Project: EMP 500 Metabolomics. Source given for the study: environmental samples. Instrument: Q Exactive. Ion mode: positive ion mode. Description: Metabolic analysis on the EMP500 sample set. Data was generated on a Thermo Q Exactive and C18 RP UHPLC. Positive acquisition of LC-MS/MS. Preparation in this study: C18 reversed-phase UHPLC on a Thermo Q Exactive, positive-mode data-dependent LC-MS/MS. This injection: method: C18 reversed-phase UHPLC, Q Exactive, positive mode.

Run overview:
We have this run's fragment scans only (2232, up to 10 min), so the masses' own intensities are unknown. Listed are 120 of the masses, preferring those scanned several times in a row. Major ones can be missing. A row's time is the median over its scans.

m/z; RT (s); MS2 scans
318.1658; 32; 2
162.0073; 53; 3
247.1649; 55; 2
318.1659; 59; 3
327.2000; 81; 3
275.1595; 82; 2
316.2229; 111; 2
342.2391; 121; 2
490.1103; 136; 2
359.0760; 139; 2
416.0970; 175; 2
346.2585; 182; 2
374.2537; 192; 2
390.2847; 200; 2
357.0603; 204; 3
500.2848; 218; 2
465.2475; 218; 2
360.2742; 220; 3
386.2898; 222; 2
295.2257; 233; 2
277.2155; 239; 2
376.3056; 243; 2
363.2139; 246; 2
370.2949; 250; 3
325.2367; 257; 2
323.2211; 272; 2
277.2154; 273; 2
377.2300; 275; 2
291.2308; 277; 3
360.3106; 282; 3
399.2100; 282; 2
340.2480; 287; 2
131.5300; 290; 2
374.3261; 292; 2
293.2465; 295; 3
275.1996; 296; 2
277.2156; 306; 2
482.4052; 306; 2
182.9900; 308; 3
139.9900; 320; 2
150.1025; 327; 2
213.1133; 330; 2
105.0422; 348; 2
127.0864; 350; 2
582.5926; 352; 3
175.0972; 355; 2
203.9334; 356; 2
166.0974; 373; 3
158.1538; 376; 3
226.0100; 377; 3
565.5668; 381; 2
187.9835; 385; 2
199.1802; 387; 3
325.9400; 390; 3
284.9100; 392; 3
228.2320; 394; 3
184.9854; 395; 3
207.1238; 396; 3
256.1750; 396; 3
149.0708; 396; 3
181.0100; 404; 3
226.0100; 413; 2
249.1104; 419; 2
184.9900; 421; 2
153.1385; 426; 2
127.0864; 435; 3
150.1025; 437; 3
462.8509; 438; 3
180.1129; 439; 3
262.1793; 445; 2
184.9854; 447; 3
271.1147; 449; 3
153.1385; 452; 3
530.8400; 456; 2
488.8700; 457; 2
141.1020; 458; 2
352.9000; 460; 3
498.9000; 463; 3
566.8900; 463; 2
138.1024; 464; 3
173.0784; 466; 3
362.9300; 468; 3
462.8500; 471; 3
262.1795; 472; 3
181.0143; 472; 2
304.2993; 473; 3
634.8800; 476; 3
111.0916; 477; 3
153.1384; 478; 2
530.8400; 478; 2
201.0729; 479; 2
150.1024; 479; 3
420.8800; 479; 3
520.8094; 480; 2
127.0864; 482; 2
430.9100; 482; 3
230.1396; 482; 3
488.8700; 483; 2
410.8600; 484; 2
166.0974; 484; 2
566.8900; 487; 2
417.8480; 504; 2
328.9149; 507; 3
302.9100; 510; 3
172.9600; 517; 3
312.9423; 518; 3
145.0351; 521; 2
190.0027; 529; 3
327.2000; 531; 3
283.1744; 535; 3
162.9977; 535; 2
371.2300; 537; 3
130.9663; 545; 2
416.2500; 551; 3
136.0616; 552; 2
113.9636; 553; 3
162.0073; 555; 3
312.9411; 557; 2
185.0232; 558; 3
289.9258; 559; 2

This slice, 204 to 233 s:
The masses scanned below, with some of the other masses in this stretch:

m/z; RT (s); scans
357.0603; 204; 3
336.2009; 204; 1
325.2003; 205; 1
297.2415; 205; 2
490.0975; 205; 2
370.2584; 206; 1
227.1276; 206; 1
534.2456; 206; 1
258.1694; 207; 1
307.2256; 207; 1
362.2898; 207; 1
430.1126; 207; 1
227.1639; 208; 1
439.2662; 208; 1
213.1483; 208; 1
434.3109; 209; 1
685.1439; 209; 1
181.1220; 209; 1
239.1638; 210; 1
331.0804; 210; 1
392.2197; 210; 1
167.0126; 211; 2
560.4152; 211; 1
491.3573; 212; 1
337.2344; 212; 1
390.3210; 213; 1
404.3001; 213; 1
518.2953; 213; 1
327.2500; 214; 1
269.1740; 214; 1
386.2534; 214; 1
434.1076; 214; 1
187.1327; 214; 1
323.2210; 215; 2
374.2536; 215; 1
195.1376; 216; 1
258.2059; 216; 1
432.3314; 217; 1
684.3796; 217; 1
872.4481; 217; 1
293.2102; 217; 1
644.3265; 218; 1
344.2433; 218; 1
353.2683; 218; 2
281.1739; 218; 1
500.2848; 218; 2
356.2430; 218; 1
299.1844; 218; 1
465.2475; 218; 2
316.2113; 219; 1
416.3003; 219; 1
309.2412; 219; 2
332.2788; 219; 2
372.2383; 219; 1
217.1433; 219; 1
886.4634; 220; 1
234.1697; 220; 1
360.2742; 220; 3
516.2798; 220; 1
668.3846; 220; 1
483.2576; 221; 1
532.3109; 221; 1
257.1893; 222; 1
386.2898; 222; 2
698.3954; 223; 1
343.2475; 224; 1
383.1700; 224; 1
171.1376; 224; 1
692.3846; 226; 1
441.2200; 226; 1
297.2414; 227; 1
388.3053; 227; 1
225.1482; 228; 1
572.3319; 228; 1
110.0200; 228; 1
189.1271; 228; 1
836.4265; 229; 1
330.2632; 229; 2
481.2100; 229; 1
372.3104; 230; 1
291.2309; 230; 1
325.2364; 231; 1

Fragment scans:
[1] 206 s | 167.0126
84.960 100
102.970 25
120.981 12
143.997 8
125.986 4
Reads as inorganic or metal-containing ion. (p = 0.80)

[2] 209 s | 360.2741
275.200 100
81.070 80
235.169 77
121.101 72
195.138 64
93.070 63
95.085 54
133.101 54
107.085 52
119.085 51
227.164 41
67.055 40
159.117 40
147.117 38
Peaks explained: 275.200 C18H27O2+, 195.138 C12H19O2+, 121.101 C9H13+, 81.070 C6H9+. Ion C19H38NO5+, likely [M+NH4]+ of C19H34O5; structure open. (p = 0.97)

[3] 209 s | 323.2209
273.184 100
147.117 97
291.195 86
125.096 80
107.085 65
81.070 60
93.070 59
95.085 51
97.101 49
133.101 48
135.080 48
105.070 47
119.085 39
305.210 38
Fragment formulas: 273.184 C18H25O2+, 147.117 C11H15+. Ion formula C19H31O4+; adduct and structure open. (p = 1.00)

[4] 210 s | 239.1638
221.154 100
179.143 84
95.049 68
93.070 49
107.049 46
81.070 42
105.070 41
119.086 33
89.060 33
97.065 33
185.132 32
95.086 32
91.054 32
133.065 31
Ion formula C14H23O3+; adduct and structure open. (p = 0.99)

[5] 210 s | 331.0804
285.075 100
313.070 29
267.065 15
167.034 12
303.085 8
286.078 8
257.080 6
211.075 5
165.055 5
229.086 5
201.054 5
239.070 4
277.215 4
Ion formula C17H15O7+; adduct and structure open. (p = 1.00)

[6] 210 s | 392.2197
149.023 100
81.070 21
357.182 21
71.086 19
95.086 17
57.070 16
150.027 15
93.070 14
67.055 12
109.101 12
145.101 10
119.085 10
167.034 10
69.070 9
Mass differences fit H2O + NH3 to 357.182. Small ions: 95.086 C7H11+, 93.070 C7H9+, 81.070 C6H9+, 71.086 C5H11+, 57.070 C4H9+. Candidate ion formulas, none certain: C25H30NO3+ 0.21.

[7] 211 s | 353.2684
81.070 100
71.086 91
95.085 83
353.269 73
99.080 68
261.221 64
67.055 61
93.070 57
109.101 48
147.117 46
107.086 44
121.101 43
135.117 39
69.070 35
Fragment formulas: 81.070 C6H9+, 71.086 C5H11+. Ion formula C21H37O4+; adduct and structure open. (p = 1.00)

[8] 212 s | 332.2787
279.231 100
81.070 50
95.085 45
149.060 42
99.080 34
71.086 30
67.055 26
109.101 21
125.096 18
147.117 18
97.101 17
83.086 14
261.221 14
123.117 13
Assigned product ions: 279.231 C18H31O2+, 99.080 C6H11O+, 95.085 C7H11+, 81.070 C6H9+, 71.086 C5H11+, 67.055 C5H7+. Ion C18H38NO4+, likely [M+NH4]+ of C18H34O4; structure open. (p = 0.94)

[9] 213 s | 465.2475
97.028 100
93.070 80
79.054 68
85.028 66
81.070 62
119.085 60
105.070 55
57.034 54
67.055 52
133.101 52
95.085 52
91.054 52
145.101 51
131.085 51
Fragment formulas: 97.028 C5H5O2+, 93.070 C7H9+, 79.054 C6H7+. Ion C25H37O8+, likely [M+H]+ of C25H36O8; structure open. (p = 0.75)

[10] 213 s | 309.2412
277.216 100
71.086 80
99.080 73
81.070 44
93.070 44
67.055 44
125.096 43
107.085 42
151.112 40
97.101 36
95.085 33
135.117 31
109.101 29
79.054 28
Assigned product ions: 277.216 C18H29O2+, 71.086 C5H11+. Ion formula C19H33O3+; adduct and structure open. (p = 1.00) Likely class: Fatty Acyls.

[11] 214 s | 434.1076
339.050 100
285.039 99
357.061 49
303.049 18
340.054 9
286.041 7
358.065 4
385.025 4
Fragments: 357.061 C18H13O8+, 339.050 C18H11O7+, 285.039 C15H9O6+. Likely Physodalic acid, CC(=O)OCc1c(O)c(C(=O)O)c(C)c2c1OC(=O)c1c(C)cc(O)c(C=O)c1O2 (C20H16O10, [M+NH4]+). (p = 0.76). Likely class: Depsides and depsidones.
Chance of each structure for C20H16O10 [M+NH4]+: Physodalic acid, CC(=O)OCc1c(O)c(C(=O)O)c(C)c2c1OC(=O)c1c(C)cc(O)c(C=O)c1O2 (0.76) | none of these (0.24)

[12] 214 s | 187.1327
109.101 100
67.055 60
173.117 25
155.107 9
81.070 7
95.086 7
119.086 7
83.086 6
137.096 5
Fragments: 173.117 C9H17O3+, 155.107 C9H15O2+, 109.101 C8H13+, 67.055 C5H7+. Ion C10H19O3+, likely [M+H]+ of C10H18O3; structure open. (p = 0.99).
Chance of each structure for C10H18O3 [M+H]+: Methyl 9-oxononanoate, COC(=O)CCCCCCCC=O (0.33) | none of these (0.67)

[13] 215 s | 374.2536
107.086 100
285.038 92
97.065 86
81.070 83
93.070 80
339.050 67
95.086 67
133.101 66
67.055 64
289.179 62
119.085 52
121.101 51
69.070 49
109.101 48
Fragments: 133.101 C10H13+, 107.086 C8H11+, 97.065 C6H9O+, 95.086 C7H11+, 93.070 C7H9+, 81.070 C6H9+. Ion C19H36NO6+, likely [M+NH4]+ of C19H32O6; structure open. (p = 0.98) Likely class: Fatty Acyls.

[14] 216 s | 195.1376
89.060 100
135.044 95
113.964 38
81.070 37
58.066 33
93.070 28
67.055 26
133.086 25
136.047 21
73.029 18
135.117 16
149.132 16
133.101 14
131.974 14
Assigned product ions: 93.070 C7H9+, 81.070 C6H9+, 67.055 C5H7+. Ion formula C12H19O2+; adduct and structure open. (p = 0.99)

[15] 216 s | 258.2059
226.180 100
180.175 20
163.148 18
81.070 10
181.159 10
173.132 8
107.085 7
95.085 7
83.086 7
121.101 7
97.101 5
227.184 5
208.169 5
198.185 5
Assigned product ions: 226.180 C13H24NO2+, 180.175 C12H22N+, 163.148 C12H19+. Ion C14H28NO3+, likely [M+H]+ of C14H27NO3; structure open. (p = 0.99).
Chance of each structure for C14H27NO3 [M+H]+: COC(=O)CCCCCCCCCCCC(N)=O (in silico) (0.09) | 14-amino-14-oxotetradecanoic acid, NC(=O)CCCCCCCCCCCCC(=O)O (in silico) (0.03) | none of these (0.88)

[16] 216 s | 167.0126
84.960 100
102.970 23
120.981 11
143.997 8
Reads as inorganic or metal-containing ion. (p = 0.80)

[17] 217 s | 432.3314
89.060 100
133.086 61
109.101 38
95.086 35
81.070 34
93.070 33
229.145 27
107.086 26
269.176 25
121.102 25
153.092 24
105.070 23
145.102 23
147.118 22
Fragment formulas: 109.101 C8H13+, 95.086 C7H11+, 81.070 C6H9+. Ion C23H46NO6+, likely [M+NH4]+ of C23H42O6; structure open. (p = 0.76)

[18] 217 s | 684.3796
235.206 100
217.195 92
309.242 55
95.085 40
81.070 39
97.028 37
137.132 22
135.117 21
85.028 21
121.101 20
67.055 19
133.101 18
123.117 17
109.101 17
Small ions: 137.132 C10H17+, 135.117 C10H15+, 95.085 C7H11+, 85.028 C4H5O2+, 81.070 C6H9+. Candidate ion formulas, none certain: C31H58NO15+ 0.12.

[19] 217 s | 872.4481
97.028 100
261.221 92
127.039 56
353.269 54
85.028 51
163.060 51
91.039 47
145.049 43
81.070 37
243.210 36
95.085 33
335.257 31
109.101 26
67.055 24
Assigned ions: 353.269 C21H37O4+, 261.221 C18H29O+, 163.060 C6H11O5+, 127.039 C6H7O3+, 97.028 C5H5O2+, 85.028 C4H5O2+. Ion C39H70NO20+, likely [M+NH4]+ of C39H66O20; structure open. (p = 0.76)

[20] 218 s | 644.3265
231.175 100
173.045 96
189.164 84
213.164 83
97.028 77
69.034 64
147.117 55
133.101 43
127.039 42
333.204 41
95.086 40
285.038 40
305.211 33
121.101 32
Fragment formulas: 231.175 C16H23O+, 189.164 C14H21+, 173.045 C7H9O5+. Ion C31H50NO13+, likely [M+NH4]+ of C31H46O13; structure open. (p = 0.92)

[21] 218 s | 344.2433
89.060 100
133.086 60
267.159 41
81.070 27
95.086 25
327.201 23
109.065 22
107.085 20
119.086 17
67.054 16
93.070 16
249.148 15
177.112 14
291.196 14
Peaks explained: 267.159 C15H23O4+, 119.086 C9H11+, 109.065 C7H9O+, 107.085 C8H11+, 95.086 C7H11+, 81.070 C6H9+. Ion C18H34NO5+, likely [M+NH4]+ of C18H30O5; structure open. (p = 0.98)

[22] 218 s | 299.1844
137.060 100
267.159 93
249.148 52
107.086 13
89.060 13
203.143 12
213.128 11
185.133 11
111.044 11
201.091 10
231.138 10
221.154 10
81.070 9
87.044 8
Ion formula C16H27O5+; adduct and structure open. (p = 1.00)

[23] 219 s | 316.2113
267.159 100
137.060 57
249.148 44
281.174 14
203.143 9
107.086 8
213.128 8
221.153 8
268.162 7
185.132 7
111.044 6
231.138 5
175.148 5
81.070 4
Fragment formulas: 281.174 C16H25O4+, 267.159 C15H23O4+, 249.148 C15H21O3+, 203.143 C14H19O+, 137.060 C8H9O2+, 107.086 C8H11+. Ion C16H30NO5+, likely [M+NH4]+ of C16H26O5; structure open. (p = 0.99).
Chance of each structure for C16H26O5 [M+NH4]+: 9-(2-methoxy-3,4-dimethyl-5-oxofuran-2-yl)nonanoic acid, COC1(CCCCCCCCC(=O)O)OC(=O)C(C)=C1C (in silico) (0.10) | none of these (0.90)

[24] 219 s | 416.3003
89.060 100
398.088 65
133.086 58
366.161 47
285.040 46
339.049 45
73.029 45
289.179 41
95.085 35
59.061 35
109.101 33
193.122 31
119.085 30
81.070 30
Ion formula probably C22H42NO6+. A better scan would help confirm this. (p = 0.78)

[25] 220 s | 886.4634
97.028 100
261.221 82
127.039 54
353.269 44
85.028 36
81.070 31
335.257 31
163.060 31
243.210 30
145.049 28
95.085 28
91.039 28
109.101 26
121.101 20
Small ions: 109.101 C8H13+, 95.085 C7H11+, 91.039 C3H7O3+, 85.028 C4H5O2+, 81.070 C6H9+.

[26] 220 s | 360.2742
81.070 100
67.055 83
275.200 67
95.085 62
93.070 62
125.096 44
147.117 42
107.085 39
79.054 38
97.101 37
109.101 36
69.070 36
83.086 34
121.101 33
Ion C19H38NO5+, likely [M+NH4]+ of C19H34O5; structure open. (p = 0.99) Likely class: Fatty Acyls.

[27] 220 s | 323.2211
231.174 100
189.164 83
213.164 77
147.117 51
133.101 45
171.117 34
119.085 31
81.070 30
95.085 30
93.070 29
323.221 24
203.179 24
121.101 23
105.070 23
Assigned ions: 231.174 C16H23O+, 189.164 C14H21+. Ion formula C19H31O4+; adduct and structure open. (p = 1.00)

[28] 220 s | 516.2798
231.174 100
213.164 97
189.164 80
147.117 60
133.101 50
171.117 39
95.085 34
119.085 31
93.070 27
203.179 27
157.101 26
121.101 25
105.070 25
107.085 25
Fragment formulas: 231.174 C16H23O+, 213.164 C16H21+, 189.164 C14H21+. Ion C25H42NO10+, likely [M+NH4]+ of C25H38O10; structure open. (p = 0.99)

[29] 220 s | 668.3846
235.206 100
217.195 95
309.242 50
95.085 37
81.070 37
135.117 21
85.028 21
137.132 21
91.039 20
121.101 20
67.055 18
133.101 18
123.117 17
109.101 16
Fragments: 309.242 C19H33O3+, 235.206 C16H27O+, 217.195 C16H25+, 95.085 C7H11+. Ion formula probably C31H58NO14+.

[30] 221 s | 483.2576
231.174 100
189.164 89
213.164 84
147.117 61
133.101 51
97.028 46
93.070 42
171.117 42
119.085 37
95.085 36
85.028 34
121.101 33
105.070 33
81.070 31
Fragment formulas: 231.174 C16H23O+, 213.164 C16H21+, 189.164 C14H21+, 147.117 C11H15+. Ion formula probably C25H39O9+. (p = 0.89)

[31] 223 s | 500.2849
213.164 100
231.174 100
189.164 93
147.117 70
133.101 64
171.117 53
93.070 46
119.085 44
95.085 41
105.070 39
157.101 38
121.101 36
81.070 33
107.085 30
Fragments: 231.174 C16H23O+, 213.164 C16H21+, 189.164 C14H21+, 171.117 C13H15+, 147.117 C11H15+, 133.101 C10H13+. Ion C25H42NO9+, likely [M+NH4]+ of C25H38O9; structure open. (p = 0.87)

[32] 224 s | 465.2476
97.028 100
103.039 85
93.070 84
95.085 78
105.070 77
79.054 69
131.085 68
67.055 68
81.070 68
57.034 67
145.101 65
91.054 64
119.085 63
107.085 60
Fragment formulas: 103.039 C4H7O3+, 97.028 C5H5O2+. Ion formula C25H37O8+; adduct and structure open. (p = 0.98)

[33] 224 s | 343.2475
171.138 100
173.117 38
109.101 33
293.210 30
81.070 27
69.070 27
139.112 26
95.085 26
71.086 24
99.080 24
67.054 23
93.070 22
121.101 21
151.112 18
This mass peaks at the same time as that of scan 2, and together they fit one molecule, C19H34O5, as [M+NH4]+ there and [M+H]+ here. Assigned product ions: 293.210 C18H29O3+, 173.117 C9H17O3+, 171.138 C10H19O2+, 109.101 C8H13+. Tentatively the lipid FA 18:2;O3 methyl ester (C19H34O5, [M+H]+). (p = 0.57)

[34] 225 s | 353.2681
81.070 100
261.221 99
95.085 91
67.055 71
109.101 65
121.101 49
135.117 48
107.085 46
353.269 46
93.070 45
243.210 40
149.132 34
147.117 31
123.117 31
Peaks explained: 261.221 C18H29O+, 121.101 C9H13+, 109.101 C8H13+, 95.085 C7H11+, 81.070 C6H9+, 67.055 C5H7+. Ion formula C21H37O4+; adduct and structure open. (p = 1.00) Likely class: Fatty Acyls.

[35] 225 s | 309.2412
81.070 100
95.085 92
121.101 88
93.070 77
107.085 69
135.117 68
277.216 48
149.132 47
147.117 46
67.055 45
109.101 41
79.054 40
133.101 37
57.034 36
Ion formula C19H33O3+; adduct and structure open. (p = 1.00)

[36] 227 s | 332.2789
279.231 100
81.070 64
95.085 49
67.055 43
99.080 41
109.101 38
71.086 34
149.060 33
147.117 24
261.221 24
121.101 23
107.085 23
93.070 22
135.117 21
Fragment formulas: 279.231 C18H31O2+, 95.085 C7H11+, 81.070 C6H9+. Ion C18H38NO4+, likely [M+NH4]+ of C18H34O4; structure open. (p = 0.95)

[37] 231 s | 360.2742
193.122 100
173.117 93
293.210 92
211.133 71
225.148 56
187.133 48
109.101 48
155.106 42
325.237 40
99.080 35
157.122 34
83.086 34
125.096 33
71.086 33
Elutes with scan 33, and the two masses fit one molecule, C19H34O5, as [M+H]+ there and [M+NH4]+ here. So this ion is probably C19H38NO5+.

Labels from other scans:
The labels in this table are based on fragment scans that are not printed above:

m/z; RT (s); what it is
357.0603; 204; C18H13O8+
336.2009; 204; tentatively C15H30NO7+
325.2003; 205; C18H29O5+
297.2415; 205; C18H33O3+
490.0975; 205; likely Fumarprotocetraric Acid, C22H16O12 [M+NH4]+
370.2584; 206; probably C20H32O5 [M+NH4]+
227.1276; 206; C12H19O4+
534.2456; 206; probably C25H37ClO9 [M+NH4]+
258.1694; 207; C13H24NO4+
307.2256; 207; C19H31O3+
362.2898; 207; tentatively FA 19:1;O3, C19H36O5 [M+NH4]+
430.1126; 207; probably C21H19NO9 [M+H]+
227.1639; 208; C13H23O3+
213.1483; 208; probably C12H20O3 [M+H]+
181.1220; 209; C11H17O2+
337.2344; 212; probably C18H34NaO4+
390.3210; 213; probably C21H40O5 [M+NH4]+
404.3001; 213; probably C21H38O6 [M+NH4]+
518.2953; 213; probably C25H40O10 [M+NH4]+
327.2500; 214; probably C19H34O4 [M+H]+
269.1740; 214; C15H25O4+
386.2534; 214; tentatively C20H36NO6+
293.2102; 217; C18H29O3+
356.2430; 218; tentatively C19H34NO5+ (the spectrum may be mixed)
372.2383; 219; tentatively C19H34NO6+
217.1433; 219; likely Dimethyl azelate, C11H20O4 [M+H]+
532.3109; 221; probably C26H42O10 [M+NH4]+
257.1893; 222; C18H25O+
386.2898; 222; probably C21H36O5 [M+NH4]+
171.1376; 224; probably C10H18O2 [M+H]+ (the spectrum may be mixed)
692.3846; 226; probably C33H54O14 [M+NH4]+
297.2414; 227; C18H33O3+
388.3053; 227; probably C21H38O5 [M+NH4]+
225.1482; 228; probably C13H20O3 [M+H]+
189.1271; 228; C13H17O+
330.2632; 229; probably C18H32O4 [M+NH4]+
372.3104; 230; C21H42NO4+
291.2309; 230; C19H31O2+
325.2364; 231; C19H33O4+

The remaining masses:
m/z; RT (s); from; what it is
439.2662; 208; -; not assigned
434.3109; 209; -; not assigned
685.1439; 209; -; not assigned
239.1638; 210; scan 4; C14H23O3+
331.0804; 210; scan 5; C17H15O7+
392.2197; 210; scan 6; not assigned
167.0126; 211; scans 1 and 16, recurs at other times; probably an inorganic or metal-containing ion (perhaps background, or a peak's tail)
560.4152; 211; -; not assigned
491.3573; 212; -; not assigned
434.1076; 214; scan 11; likely Physodalic acid, C20H16O10 [M+NH4]+
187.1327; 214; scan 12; probably C10H18O3 [M+H]+
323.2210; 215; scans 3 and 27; C19H31O4+
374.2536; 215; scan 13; probably C19H32O6 [M+NH4]+
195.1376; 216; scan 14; C12H19O2+
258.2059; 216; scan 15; probably C14H27NO3 [M+H]+
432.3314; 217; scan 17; probably C23H42O6 [M+NH4]+
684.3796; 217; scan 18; not assigned
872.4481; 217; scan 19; probably C39H66O20 [M+NH4]+
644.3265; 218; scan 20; probably C31H46O13 [M+NH4]+
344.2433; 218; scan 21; probably C18H30O5 [M+NH4]+
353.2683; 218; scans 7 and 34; C21H37O4+
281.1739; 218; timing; probably [M+H-H2O]+ of the molecule that gives 316.2113 (C16H26O5)
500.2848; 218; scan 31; probably C25H38O9 [M+NH4]+
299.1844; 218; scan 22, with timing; probably [M+H]+ of the molecule that gives 316.2113 (C16H26O5)
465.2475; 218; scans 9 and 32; probably C25H36O8 [M+H]+
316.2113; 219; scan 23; probably C16H26O5 [M+NH4]+
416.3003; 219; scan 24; tentatively C22H42NO6+
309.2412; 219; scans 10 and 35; C19H33O3+
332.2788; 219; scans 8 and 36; probably C18H34O4 [M+NH4]+
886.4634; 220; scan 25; not assigned
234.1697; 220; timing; probably [M+NH4]+ of the molecule that gives 217.1433 (likely Dimethyl azelate)
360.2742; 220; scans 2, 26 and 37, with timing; probably [M+NH4]+ of the molecule that gives 343.2475 (tentatively FA 18:2;O3 methyl ester)
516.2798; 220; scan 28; probably C25H38O10 [M+NH4]+
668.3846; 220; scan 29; tentatively C31H58NO14+
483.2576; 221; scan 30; tentatively C25H39O9+
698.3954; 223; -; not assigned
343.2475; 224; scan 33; tentatively FA 18:2;O3 methyl ester, C19H34O5 [M+H]+
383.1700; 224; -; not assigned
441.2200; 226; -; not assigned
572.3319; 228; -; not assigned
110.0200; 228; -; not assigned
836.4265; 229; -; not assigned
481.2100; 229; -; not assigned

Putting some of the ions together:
- At 219 s, 3 masses probably come from one molecule, C16H26O5: 316.2113 [M+NH4]+, 299.1844 [M+H]+ and 281.1739 [M+H-H2O]+.
- At 219 s, 2 masses probably come from one molecule, likely Dimethyl azelate (C11H20O4): 217.1433 [M+H]+ and 234.1697 [M+NH4]+.
- At 224 s, 2 masses probably come from one molecule, tentatively FA 18:2;O3 methyl ester (C19H34O5): 343.2475 [M+H]+ and 360.2742 [M+NH4]+.